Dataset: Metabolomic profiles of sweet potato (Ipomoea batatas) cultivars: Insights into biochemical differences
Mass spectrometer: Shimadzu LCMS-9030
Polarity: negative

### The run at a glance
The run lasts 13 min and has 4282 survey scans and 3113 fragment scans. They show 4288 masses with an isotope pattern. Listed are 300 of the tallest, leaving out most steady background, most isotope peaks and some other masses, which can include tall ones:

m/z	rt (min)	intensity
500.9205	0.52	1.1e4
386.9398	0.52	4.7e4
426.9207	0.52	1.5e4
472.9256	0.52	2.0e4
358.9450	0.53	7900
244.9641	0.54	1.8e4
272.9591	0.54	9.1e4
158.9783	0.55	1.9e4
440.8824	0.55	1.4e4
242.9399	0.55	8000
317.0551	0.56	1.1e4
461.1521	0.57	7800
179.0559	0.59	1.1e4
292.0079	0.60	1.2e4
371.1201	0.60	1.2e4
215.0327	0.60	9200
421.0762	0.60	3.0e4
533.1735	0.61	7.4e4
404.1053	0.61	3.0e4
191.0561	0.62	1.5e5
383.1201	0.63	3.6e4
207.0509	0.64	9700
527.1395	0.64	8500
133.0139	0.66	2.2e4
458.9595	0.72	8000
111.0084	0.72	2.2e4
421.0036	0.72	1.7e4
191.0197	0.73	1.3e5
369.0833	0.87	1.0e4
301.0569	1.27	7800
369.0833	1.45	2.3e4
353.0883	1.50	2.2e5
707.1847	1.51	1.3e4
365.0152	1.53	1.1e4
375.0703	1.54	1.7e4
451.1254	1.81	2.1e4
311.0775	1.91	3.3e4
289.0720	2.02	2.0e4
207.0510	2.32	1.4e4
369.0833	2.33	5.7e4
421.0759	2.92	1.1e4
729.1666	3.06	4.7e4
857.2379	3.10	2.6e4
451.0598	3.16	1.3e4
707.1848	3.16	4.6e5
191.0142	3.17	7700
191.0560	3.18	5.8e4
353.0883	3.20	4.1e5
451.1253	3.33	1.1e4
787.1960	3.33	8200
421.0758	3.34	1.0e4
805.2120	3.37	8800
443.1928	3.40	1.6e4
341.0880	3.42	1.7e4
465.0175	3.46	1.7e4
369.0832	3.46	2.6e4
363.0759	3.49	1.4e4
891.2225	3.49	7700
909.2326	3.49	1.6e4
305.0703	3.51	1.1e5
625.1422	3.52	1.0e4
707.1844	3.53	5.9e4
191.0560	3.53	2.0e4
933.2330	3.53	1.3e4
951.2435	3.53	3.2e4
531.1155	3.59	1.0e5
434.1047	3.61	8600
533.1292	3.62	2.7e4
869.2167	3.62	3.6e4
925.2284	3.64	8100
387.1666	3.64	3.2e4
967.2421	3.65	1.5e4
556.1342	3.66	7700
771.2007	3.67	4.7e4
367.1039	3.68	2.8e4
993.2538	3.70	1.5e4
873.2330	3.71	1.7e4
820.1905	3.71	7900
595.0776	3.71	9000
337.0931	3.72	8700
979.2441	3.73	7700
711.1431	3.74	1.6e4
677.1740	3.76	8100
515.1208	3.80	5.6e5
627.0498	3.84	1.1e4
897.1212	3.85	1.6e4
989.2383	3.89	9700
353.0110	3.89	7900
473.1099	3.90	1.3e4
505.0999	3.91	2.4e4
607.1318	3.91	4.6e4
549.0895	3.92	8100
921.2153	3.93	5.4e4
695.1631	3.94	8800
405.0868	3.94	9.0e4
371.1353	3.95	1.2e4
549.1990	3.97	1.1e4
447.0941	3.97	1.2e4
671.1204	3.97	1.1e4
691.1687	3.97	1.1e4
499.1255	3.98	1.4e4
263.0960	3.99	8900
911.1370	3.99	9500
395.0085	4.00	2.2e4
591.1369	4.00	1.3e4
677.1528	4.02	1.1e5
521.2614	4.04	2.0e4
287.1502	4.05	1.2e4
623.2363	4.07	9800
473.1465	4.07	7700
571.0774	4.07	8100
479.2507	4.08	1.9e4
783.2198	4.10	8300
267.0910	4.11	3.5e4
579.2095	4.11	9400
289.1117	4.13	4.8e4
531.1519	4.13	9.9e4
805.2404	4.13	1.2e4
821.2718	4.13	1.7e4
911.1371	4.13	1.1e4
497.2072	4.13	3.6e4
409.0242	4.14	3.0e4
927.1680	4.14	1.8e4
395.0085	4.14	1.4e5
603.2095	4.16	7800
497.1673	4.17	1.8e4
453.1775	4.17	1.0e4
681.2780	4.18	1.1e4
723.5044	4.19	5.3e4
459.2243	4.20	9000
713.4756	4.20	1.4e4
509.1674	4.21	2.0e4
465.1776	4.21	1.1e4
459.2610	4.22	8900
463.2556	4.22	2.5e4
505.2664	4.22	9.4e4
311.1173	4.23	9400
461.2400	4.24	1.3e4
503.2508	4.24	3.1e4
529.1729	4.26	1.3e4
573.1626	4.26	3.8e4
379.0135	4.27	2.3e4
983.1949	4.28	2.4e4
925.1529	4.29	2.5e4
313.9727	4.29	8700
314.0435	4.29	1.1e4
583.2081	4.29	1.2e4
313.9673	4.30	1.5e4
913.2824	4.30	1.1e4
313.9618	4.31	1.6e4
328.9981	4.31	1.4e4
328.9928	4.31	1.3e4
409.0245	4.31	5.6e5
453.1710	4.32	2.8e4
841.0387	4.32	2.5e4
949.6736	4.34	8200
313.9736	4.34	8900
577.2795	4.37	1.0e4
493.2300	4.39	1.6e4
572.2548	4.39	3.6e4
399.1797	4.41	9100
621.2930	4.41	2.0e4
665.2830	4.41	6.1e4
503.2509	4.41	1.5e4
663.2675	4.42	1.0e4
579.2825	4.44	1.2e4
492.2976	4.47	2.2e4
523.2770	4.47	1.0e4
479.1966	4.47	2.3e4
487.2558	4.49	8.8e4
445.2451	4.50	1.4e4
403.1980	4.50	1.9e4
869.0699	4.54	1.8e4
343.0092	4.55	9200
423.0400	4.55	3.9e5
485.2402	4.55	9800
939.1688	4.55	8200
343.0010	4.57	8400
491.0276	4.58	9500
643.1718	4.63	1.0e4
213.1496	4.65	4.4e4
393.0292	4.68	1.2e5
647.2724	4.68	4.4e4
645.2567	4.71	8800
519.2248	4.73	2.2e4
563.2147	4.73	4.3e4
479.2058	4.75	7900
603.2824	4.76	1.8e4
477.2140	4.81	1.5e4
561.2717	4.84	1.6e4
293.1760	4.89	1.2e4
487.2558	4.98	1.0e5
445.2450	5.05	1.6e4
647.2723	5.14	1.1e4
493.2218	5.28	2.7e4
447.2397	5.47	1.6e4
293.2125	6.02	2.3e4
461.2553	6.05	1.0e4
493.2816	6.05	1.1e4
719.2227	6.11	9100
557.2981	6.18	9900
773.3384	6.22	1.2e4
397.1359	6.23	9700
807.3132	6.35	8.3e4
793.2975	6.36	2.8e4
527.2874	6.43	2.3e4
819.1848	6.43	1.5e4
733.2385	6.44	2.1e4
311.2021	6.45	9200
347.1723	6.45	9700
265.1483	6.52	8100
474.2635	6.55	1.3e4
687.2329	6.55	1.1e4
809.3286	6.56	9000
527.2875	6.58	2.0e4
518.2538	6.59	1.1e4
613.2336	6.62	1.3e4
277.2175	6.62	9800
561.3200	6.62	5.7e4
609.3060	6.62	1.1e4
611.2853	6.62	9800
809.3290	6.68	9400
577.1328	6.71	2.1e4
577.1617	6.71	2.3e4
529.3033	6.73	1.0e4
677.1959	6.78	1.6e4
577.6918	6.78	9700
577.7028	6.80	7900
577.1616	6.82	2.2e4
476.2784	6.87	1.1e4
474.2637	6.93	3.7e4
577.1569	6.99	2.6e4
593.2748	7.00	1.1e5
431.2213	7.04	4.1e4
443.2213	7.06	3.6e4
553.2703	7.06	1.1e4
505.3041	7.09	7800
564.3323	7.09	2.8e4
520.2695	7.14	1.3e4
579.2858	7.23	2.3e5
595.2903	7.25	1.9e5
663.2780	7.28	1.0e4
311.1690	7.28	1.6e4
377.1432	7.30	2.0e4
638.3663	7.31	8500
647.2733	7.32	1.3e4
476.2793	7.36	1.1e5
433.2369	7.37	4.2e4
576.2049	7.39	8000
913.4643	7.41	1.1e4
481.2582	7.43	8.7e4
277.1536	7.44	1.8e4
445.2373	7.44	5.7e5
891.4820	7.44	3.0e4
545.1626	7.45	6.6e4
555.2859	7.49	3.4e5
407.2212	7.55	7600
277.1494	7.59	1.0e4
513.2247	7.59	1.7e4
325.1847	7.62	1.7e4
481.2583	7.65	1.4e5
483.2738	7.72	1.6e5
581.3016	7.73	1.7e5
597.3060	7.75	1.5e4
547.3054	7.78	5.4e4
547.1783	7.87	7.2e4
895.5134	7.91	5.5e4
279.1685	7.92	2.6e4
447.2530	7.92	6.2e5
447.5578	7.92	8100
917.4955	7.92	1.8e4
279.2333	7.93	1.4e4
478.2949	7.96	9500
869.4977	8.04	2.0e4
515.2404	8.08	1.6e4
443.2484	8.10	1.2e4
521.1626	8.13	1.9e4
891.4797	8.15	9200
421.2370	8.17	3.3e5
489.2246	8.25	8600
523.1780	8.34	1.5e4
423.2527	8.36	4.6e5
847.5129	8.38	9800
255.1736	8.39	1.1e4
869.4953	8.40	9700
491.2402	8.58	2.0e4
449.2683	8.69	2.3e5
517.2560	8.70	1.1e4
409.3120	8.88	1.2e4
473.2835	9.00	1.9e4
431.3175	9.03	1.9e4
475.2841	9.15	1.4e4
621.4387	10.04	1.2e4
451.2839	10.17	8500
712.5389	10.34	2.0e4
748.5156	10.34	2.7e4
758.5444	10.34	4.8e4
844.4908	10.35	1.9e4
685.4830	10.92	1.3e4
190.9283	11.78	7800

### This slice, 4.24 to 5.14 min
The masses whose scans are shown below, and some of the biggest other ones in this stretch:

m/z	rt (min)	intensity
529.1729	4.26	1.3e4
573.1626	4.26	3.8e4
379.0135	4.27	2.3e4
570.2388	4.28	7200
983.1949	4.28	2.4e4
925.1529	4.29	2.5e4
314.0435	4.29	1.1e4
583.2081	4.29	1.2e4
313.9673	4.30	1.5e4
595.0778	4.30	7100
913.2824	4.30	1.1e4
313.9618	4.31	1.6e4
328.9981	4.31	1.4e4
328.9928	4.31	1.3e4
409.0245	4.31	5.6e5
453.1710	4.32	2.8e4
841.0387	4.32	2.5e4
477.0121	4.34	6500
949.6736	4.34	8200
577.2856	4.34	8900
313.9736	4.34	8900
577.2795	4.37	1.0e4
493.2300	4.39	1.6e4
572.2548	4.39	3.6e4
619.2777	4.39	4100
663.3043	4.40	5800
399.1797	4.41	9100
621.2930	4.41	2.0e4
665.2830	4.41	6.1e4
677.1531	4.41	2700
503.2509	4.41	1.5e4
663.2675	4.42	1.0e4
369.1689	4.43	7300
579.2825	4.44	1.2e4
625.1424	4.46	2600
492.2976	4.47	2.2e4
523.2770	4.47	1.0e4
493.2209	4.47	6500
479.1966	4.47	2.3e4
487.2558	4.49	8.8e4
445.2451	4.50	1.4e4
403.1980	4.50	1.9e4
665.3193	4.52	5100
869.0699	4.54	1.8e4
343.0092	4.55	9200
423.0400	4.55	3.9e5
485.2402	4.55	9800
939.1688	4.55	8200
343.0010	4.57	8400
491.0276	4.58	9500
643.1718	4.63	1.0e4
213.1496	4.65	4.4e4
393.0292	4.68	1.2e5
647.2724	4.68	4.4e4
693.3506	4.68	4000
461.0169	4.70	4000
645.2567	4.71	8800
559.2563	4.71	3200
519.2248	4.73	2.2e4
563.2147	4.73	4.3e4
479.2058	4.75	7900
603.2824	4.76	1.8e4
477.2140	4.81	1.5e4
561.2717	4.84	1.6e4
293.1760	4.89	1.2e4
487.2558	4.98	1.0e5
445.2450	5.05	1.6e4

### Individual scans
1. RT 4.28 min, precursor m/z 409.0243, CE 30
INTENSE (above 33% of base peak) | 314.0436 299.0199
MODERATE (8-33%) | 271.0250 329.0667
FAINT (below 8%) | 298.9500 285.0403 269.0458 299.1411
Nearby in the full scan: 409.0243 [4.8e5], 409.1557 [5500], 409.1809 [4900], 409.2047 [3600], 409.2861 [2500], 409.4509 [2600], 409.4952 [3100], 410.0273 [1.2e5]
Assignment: C17H13O10S-; most likely C17H14O10S as [M-H]-. No structure assigned. Class: Flavonoids.
Peak formulas, by exact mass: 329.0667: C17H13O7-; 314.0436: C16H10O7-•

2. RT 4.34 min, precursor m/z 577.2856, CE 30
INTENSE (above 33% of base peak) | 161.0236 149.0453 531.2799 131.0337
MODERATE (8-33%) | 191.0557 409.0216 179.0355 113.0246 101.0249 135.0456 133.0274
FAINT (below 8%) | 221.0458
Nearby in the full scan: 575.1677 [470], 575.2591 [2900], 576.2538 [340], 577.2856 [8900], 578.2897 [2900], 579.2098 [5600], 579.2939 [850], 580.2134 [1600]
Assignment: Mass differences fit CH2O2 to 531.2799. Low-mass fragments fit 113.0246 C5H5O3-, 101.0249 C4H5O3-.

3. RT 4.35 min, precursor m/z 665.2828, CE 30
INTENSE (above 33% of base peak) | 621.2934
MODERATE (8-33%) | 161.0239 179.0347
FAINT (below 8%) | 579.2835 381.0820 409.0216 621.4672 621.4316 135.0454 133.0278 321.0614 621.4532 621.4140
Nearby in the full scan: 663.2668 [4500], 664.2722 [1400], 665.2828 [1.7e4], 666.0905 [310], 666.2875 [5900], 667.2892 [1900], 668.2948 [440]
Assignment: Composition C33H45O14-; not identified further. Class: Prenol lipids.
Peak formulas, by exact mass: 621.2934: C32H45O12-; 179.0347: C9H7O4-; 161.0239: C9H5O3-

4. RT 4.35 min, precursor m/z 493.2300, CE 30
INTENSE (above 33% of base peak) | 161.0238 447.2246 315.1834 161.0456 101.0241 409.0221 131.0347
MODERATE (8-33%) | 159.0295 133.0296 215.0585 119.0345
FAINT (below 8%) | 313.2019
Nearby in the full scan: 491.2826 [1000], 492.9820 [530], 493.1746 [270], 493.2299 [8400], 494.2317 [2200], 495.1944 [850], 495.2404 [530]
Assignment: Composition C22H37O12-; not identified further.
Peak formulas, by exact mass: 447.2246: C21H35O10-; 313.2019: C17H29O5-; 161.0456: C6H9O5-; 161.0238: C9H5O3-; 159.0295: C6H7O5-; 133.0296: C8H5O2-; 131.0347: C5H7O4-; 119.0345: C4H7O4-; 101.0241: C4H5O3-

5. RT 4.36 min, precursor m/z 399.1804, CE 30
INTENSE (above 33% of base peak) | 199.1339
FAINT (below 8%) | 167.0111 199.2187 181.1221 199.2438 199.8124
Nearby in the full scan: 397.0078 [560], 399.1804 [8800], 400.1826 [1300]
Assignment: Ranked ion formulas (unconfirmed): C17H28N4O5P-, score 0.09.

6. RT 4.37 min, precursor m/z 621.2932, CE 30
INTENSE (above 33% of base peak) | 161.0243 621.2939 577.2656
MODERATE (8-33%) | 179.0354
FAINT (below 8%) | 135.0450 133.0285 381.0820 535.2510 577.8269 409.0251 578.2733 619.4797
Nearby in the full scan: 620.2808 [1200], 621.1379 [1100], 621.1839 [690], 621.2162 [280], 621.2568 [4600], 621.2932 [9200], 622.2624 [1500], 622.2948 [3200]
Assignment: Comes out with scan 3, whose fragments include this mass, so it may be a piece formed before the scan. From this scan alone: C32H45O12-; most likely C32H46O12 as [M-H]-. No structure assigned. Class: Prenol lipids.
Peak formulas, by exact mass: 621.2939: C32H45O12- (precursor); 577.2656: C30H41O11-; 179.0354: C9H7O4-; 161.0243: C9H5O3-; 135.0450: C8H7O2-

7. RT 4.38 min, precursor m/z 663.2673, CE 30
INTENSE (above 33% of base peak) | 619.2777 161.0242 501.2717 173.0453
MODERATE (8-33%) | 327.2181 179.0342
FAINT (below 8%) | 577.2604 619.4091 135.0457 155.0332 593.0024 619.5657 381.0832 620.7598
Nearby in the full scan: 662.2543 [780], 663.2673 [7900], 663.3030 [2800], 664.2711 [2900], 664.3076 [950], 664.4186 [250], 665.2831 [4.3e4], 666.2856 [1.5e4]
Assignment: C33H43O14-; most likely C33H44O14 as [M-H]-. No structure assigned.
Peak formulas, by exact mass: 619.2777: C32H43O12-; 327.2181: C18H31O5-; 179.0342: C9H7O4-; 173.0453: C7H9O5-; 161.0242: C9H5O3-

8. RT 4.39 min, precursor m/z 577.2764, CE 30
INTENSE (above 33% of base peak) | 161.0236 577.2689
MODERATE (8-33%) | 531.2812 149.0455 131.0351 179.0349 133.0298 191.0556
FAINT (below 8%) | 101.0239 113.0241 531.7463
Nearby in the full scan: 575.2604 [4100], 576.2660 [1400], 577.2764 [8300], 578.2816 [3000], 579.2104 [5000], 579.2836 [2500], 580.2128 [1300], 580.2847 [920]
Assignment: Low-mass fragments fit 101.0239 C4H5O3-. Ranked ion formulas (unconfirmed): C27H46O11P-, score 0.24; C29H41N2O10-, score 0.14.

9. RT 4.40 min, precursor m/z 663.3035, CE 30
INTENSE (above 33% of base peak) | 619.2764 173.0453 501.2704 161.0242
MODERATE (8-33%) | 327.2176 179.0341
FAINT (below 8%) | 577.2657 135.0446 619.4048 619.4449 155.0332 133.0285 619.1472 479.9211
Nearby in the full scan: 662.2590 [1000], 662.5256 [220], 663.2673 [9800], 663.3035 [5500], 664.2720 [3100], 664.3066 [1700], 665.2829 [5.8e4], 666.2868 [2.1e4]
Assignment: C34H47O13-; most likely C34H48O13 as [M-H]-. No structure assigned. The spectrum may be mixed.
Peak formulas, by exact mass: 619.2764: C32H43O12-; 577.2657: C30H41O11-; 501.2704: C25H41O10-; 327.2176: C18H31O5-; 179.0341: C9H7O4-; 173.0453: C7H9O5-; 161.0242: C9H5O3-; 135.0446: C8H7O2-

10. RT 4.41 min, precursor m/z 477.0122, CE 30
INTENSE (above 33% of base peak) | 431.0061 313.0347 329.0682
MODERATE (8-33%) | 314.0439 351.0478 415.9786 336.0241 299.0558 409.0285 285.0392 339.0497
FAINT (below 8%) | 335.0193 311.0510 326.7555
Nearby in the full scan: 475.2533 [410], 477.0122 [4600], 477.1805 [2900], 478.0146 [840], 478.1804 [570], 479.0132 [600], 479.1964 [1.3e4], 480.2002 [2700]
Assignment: Comes out with scan 1, and the two masses fit one molecule, C17H14O10S, as [M-H]- there and [M-H+HCOONa]- here. That would make the ion C18H14NaO12S-.
Peak formulas, by exact mass: 431.0061: C17H12NaO10S-; 351.0478: C17H12NaO7-; 339.0497: C16H12NaO7-; 336.0241: C16H9NaO7-•; 314.0439: C16H10O7-•; 313.0347: C16H9O7-; 299.0558: C16H11O6-; 285.0392: C15H9O6-

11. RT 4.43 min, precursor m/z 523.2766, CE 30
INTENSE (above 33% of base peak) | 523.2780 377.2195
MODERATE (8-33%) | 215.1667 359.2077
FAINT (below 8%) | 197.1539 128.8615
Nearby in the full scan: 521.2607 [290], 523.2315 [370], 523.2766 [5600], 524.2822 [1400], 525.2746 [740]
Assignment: C24H43O12-; most likely C24H44O12 as [M-H]-. No structure assigned.
Peak formulas, by exact mass: 523.2780: C24H43O12- (precursor); 377.2195: C18H33O8-; 359.2077: C18H31O7-; 197.1539: C12H21O2-

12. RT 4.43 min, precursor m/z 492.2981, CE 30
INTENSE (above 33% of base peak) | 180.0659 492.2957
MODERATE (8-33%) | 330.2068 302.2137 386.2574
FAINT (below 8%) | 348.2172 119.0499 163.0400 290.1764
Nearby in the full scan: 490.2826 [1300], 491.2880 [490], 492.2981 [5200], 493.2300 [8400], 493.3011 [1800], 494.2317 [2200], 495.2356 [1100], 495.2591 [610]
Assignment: C27H42NO7-; most likely C27H43NO7 as [M-H]-. No structure assigned. Class: Carboxylic acids and derivatives.
Peak formulas, by exact mass: 492.2957: C27H42NO7- (precursor); 348.2172: C20H30NO4-; 330.2068: C20H28NO3-; 302.2137: C19H28NO2-; 290.1764: C17H24NO3-; 180.0659: C9H10NO3-; 163.0400: C9H7O3-; 119.0499: C8H7O-

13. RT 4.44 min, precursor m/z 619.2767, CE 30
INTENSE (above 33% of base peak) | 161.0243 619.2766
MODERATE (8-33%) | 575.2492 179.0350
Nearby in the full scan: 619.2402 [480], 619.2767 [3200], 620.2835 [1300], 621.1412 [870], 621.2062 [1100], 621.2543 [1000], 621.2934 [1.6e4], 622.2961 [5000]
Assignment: Appears at about the same time as scan 7, which has this ion among its fragments, so it may be a piece broken off in the ion source. Without that clue: C32H43O12-; most likely C32H44O12 as [M-H]-. No structure assigned.
Peak formulas, by exact mass: 619.2766: C32H43O12- (precursor); 575.2492: C30H39O11-; 179.0350: C9H7O4-; 161.0243: C9H5O3-

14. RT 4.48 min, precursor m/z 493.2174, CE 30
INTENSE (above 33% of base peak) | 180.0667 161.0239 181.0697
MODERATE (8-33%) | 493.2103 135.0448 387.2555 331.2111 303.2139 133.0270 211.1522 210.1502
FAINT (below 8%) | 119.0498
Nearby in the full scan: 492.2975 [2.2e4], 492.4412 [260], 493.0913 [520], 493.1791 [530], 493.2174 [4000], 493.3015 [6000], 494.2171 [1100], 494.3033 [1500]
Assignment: Ranked ion formulas (unconfirmed): C28H33N2O4S-, score 0.59. Top candidate: [M-H]- of C28H34N2O4S. If C28H33N2O4S-: assigned ions: 211.1522 C13H23S-, 210.1502 C12H20NO2-, 181.0697 C10H13OS-, 180.0667 C9H10NO3-, 161.0239 C9H5O3-, 135.0448 C8H7O2-, 119.0498 C8H7O-. The spectrum may be mixed.

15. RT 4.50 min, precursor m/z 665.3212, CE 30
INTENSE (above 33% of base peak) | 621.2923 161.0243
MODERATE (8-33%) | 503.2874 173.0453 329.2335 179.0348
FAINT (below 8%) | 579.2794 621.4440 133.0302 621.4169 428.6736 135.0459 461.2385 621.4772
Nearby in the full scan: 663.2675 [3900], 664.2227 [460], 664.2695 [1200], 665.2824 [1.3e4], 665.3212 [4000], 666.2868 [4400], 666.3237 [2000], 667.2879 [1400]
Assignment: Composition C34H49O13-; not identified further.
Peak formulas, by exact mass: 621.2923: C32H45O12-; 579.2794: C30H43O11-; 503.2874: C25H43O10-; 329.2335: C18H33O5-; 179.0348: C9H7O4-; 173.0453: C7H9O5-; 161.0243: C9H5O3-

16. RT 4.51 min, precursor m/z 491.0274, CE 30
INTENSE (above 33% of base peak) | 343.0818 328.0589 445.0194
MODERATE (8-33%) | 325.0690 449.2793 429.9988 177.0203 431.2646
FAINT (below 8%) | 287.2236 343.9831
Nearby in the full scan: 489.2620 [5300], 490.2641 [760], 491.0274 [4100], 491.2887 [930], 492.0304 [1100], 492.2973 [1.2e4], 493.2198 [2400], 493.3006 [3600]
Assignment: Composition C19H16NaO12S-; not identified further. This ion alone may not settle the call.
Peak formulas, by exact mass: 445.0194: C18H14NaO10S-; 343.0818: C18H15O7-; 328.0589: C17H12O7-•; 325.0690: C16H14NaO6-

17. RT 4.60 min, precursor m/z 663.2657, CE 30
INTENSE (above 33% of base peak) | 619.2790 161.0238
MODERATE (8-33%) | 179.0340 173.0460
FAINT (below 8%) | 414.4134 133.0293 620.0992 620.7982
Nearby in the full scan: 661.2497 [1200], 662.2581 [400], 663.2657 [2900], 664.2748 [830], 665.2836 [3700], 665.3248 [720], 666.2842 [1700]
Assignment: C33H43O14-; most likely C33H44O14 as [M-H]-. No structure assigned.

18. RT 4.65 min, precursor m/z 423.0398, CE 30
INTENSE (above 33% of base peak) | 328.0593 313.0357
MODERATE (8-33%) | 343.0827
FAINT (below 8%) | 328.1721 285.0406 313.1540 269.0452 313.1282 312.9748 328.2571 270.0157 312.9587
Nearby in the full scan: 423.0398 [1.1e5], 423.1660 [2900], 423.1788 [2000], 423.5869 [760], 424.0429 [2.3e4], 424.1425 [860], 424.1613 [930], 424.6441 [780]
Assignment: C18H15O10S-; most likely C18H16O10S as [M-H]-. No structure assigned. Class: Flavonoids.
Peak formulas, by exact mass: 343.0827: C18H15O7-; 328.0593: C17H12O7-•; 313.0357: C16H9O7-; 285.0406: C15H9O6-
Chance of each structure for C18H16O10S [M-H]-: Mikanin 3-O-sulfate, COc1ccc(-c2oc3cc(OC)c(OC)c(O)c3c(=O)c2OS(=O)(=O)O)cc1, p=6%; Quercetin 7,3',4'-trimethyl ether 3-sulfate, COc1cc(O)c2c(=O)c(OS(=O)(=O)O)c(-c3ccc(OC)c(OC)c3)oc2c1, p=4%; COc1ccc(-c2oc3cc(OS(=O)(=O)O)c(OC)c(O)c3c(=O)c2OC)cc1 (in silico), p=4%; other, p=86%

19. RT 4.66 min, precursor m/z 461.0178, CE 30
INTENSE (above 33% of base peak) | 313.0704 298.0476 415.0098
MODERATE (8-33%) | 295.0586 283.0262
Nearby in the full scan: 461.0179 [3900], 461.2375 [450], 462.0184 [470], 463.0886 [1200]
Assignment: Composition C18H14NaO11S-; not identified further. This ion alone may not settle the call.
Peak formulas, by exact mass: 415.0098: C17H12NaO9S-; 298.0476: C16H10O6-•; 295.0586: C15H12NaO5-

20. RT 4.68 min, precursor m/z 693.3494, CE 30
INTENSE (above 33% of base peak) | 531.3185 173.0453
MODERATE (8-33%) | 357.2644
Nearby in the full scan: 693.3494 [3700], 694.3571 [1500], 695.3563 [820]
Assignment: Ion formula probably C36H53O13-.
Peak formulas, by exact mass: 531.3185: C27H47O10-; 357.2644: C20H37O5-; 173.0453: C7H9O5-

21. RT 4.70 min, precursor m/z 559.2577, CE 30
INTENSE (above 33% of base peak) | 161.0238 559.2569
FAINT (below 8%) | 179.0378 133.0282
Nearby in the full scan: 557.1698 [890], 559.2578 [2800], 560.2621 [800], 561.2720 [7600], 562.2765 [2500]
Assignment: Ion formula probably C30H39O10-. A better scan would help confirm this.
Peak formulas, by exact mass: 559.2569: C30H39O10- (precursor); 161.0238: C9H5O3-

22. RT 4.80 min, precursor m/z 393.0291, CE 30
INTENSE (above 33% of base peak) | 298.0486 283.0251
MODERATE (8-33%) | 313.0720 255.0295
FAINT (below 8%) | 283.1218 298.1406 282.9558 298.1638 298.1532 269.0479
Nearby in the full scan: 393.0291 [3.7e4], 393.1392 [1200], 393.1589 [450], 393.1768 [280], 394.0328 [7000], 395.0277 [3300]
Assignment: C17H13O9S-; most likely C17H14O9S as [M-H]-. No structure assigned.
Peak formulas, by exact mass: 313.0720: C17H13O6-; 298.0486: C16H10O6-•

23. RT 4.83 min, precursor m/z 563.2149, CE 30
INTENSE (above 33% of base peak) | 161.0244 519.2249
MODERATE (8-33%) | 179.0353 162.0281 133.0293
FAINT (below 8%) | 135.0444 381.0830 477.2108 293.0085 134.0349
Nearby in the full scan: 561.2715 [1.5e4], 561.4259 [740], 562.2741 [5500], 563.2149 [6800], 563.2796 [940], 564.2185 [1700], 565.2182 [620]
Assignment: C28H35O12-; most likely C28H36O12 as [M-H]-. No structure assigned.
Peak formulas, by exact mass: 519.2249: C27H35O10-; 179.0353: C9H7O4-; 161.0244: C9H5O3-; 135.0444: C8H7O2-; 133.0293: C8H5O2-

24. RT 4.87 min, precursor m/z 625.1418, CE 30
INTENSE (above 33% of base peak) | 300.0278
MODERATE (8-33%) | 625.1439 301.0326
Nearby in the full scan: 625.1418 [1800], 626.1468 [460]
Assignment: Likely Quercetin 3-O-sophoroside, O=c1c(OC2OC(CO)C(O)C(O)C2OC2OC(CO)C(O)C(O)C2O)c(-c2ccc(O)c(O)c2)oc2cc(O)cc(O)c12 or a close isomer (C27H30O17, [M-H]-). Class: Flavonoids.
Peak formulas, by exact mass: 625.1439: C27H29O17- (precursor); 300.0278: C15H8O7-•

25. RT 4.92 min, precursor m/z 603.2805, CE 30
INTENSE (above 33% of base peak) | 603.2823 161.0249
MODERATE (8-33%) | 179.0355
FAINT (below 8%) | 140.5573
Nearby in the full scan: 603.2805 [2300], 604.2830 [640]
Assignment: Ion formula probably C32H43O11-.
Peak formulas, by exact mass: 603.2823: C32H43O11- (precursor); 179.0355: C9H7O4-; 161.0249: C9H5O3-

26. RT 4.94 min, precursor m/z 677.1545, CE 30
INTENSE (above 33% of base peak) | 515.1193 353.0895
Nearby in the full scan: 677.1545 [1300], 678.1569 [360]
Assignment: Likely 3,4,5-tricaffeoylquinic acid, O=C(C=Cc1ccc(O)c(O)c1)OC1CC(O)(C(=O)O)CC(OC(=O)C=Cc2ccc(O)c(O)c2)C1OC(=O)C=Cc1ccc(O)c(O)c1 or a close isomer (C34H30O15, [M-H]-).
Peak formulas, by exact mass: 515.1193: C25H23O12-
Chance of each structure for C34H30O15 [M-H]-: 3,4,5-tricaffeoylquinic acid, O=C(C=Cc1ccc(O)c(O)c1)OC1CC(O)(C(=O)O)CC(OC(=O)C=Cc2ccc(O)c(O)c2)C1OC(=O)C=Cc1ccc(O)c(O)c1, p=34%; 1,3,5-Tricaffeoylquinic acid, O=C(C=Cc1ccc(O)c(O)c1)OC1CC(OC(=O)C=Cc2ccc(O)c(O)c2)(C(=O)O)CC(OC(=O)C=Cc2ccc(O)c(O)c2)C1O, p=18%; O=C(C=Cc1ccc(O)c(O)c1)OC1CC(OC(=O)C=Cc2ccc(O)c(O)c2)(C(=O)O)CC(O)C1OC(=O)C=Cc1ccc(O)c(O)c1, p=5%; O=C(C=Cc1ccc(O)c(O)c1)OC1CCC(O)(C(=O)O)C(OC(=O)C=Cc2ccc(O)c(O)c2)C1OC(=O)C=Cc1ccc(O)c(O)c1, p=5%; other, p=38%

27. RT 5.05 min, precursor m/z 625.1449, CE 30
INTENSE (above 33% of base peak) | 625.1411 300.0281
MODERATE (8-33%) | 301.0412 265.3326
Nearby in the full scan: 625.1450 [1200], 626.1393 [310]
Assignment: Likely Quercetin 3-O-sophoroside, O=c1c(OC2OC(CO)C(O)C(O)C2OC2OC(CO)C(O)C(O)C2O)c(-c2ccc(O)c(O)c2)oc2cc(O)cc(O)c12 or a close isomer (C27H30O17, [M-H]-). A better scan would help confirm this.
Peak formulas, by exact mass: 625.1411: C27H29O17- (precursor); 301.0412: C8H13O12-; 300.0281: C15H8O7-•
Chance of each structure for C27H30O17 [M-H]-: Quercetin 3-O-sophoroside, O=c1c(OC2OC(CO)C(O)C(O)C2OC2OC(CO)C(O)C(O)C2O)c(-c2ccc(O)c(O)c2)oc2cc(O)cc(O)c12, p=15%; other, p=85%

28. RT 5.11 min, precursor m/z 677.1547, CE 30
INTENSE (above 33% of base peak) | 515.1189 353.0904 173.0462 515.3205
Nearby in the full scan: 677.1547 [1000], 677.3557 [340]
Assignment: Tentatively 3,4,5-tricaffeoylquinic acid, O=C(C=Cc1ccc(O)c(O)c1)OC1CC(O)(C(=O)O)CC(OC(=O)C=Cc2ccc(O)c(O)c2)C1OC(=O)C=Cc1ccc(O)c(O)c1 (C34H30O15, [M-H]-).
Peak formulas, by exact mass: 515.1189: C25H23O12-; 173.0462: C7H9O5-
Chance of each structure for C34H30O15 [M-H]-: 3,4,5-tricaffeoylquinic acid, O=C(C=Cc1ccc(O)c(O)c1)OC1CC(O)(C(=O)O)CC(OC(=O)C=Cc2ccc(O)c(O)c2)C1OC(=O)C=Cc1ccc(O)c(O)c1, p=67%; 1,3,5-Tricaffeoylquinic acid, O=C(C=Cc1ccc(O)c(O)c1)OC1CC(OC(=O)C=Cc2ccc(O)c(O)c2)(C(=O)O)CC(OC(=O)C=Cc2ccc(O)c(O)c2)C1O, p=10%; O=C(C=Cc1ccc(O)c(O)c1)OC1CC(OC(=O)C=Cc2ccc(O)c(O)c2)(C(=O)O)CC(O)C1OC(=O)C=Cc1ccc(O)c(O)c1, p=3%; other, p=20%

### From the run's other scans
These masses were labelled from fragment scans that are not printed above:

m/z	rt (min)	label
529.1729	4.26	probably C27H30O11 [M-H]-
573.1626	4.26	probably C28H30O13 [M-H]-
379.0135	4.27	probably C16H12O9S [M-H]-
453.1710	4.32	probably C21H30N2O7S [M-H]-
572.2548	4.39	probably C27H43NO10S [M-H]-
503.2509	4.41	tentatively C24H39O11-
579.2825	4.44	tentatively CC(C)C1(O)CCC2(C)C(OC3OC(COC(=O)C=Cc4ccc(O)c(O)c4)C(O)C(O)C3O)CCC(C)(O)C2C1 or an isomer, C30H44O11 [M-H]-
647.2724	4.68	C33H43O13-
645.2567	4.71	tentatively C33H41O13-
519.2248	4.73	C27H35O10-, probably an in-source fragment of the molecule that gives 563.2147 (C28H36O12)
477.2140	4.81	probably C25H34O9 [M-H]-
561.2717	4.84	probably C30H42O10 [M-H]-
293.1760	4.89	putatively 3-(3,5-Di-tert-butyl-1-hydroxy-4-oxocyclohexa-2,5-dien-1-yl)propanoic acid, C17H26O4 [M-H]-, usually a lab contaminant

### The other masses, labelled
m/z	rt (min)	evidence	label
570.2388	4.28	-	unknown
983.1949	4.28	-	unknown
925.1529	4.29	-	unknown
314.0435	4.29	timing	probably an in-source fragment of the molecule that gives 409.0245 (C17H14O10S)
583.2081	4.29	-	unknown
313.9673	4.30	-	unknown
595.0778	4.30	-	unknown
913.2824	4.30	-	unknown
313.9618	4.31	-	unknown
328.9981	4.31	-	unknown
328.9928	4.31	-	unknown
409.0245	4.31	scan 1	probably C17H14O10S [M-H]-
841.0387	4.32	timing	probably [2M+Na-2H]- of the molecule that gives 409.0245 (C17H14O10S)
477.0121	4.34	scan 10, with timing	probably [M-H+HCOONa]- of the molecule that gives 409.0245 (C17H14O10S)
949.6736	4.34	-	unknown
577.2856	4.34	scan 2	unknown
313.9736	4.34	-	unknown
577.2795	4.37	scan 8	unknown
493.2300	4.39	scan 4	C22H37O12-
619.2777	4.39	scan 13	probably C32H44O12 [M-H]-
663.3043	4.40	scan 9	probably C34H48O13 [M-H]- (the spectrum may be mixed)
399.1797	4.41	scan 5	unknown
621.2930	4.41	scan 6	probably C32H46O12 [M-H]-
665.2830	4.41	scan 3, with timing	probably [M+HCOO]- of the molecule that gives 619.2777 (C32H44O12)
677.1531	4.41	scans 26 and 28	likely 3,4,5-tricaffeoylquinic acid or an isomer, C34H30O15 [M-H]-
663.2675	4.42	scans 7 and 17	probably C33H44O14 [M-H]-
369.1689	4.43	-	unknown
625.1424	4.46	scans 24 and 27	likely Quercetin 3-O-sophoroside or an isomer, C27H30O17 [M-H]-
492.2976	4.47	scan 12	probably C27H43NO7 [M-H]-
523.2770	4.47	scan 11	probably C24H44O12 [M-H]-
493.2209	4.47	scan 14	unknown
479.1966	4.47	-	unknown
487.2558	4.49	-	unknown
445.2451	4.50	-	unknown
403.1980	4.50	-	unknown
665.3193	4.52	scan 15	C34H49O13-
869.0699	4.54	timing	probably [2M+Na-2H]- of the molecule that gives 423.0400 (C18H16O10S)
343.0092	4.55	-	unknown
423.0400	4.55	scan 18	probably C18H16O10S [M-H]-
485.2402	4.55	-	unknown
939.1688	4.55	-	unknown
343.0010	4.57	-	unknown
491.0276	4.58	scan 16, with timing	probably [M-H+HCOONa]- of the molecule that gives 423.0400 (C18H16O10S)
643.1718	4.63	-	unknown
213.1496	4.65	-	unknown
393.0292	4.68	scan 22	probably C17H14O9S [M-H]-
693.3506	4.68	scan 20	tentatively C36H53O13-
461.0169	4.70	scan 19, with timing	probably [M-H+HCOONa]- of the molecule that gives 393.0292 (C17H14O9S)
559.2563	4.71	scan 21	tentatively C30H39O10-
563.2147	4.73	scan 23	probably C28H36O12 [M-H]-
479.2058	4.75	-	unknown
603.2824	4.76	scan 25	tentatively C32H43O11-
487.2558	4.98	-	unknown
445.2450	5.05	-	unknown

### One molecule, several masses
- At 4.31 min, 4 masses probably come from one molecule, C17H14O10S: 409.0245 [M-H]-, 477.0121 [M-H+HCOONa]-, 841.0387 [2M+Na-2H]- and 314.0435 fragment.
- At 4.39 min, 2 masses probably come from one molecule, C32H44O12: 619.2777 [M-H]- and 665.2830 [M+HCOO]-.
- At 4.55 min, 3 masses probably come from one molecule, C18H16O10S: 423.0400 [M-H]-, 491.0276 [M-H+HCOONa]- and 869.0699 [2M+Na-2H]-.
- At 4.68 min, 2 masses probably come from one molecule, C17H14O9S: 393.0292 [M-H]- and 461.0169 [M-H+HCOONa]-.
- At 4.73 min, 2 masses probably come from one molecule, C28H36O12: 563.2147 [M-H]- and 519.2248 fragment.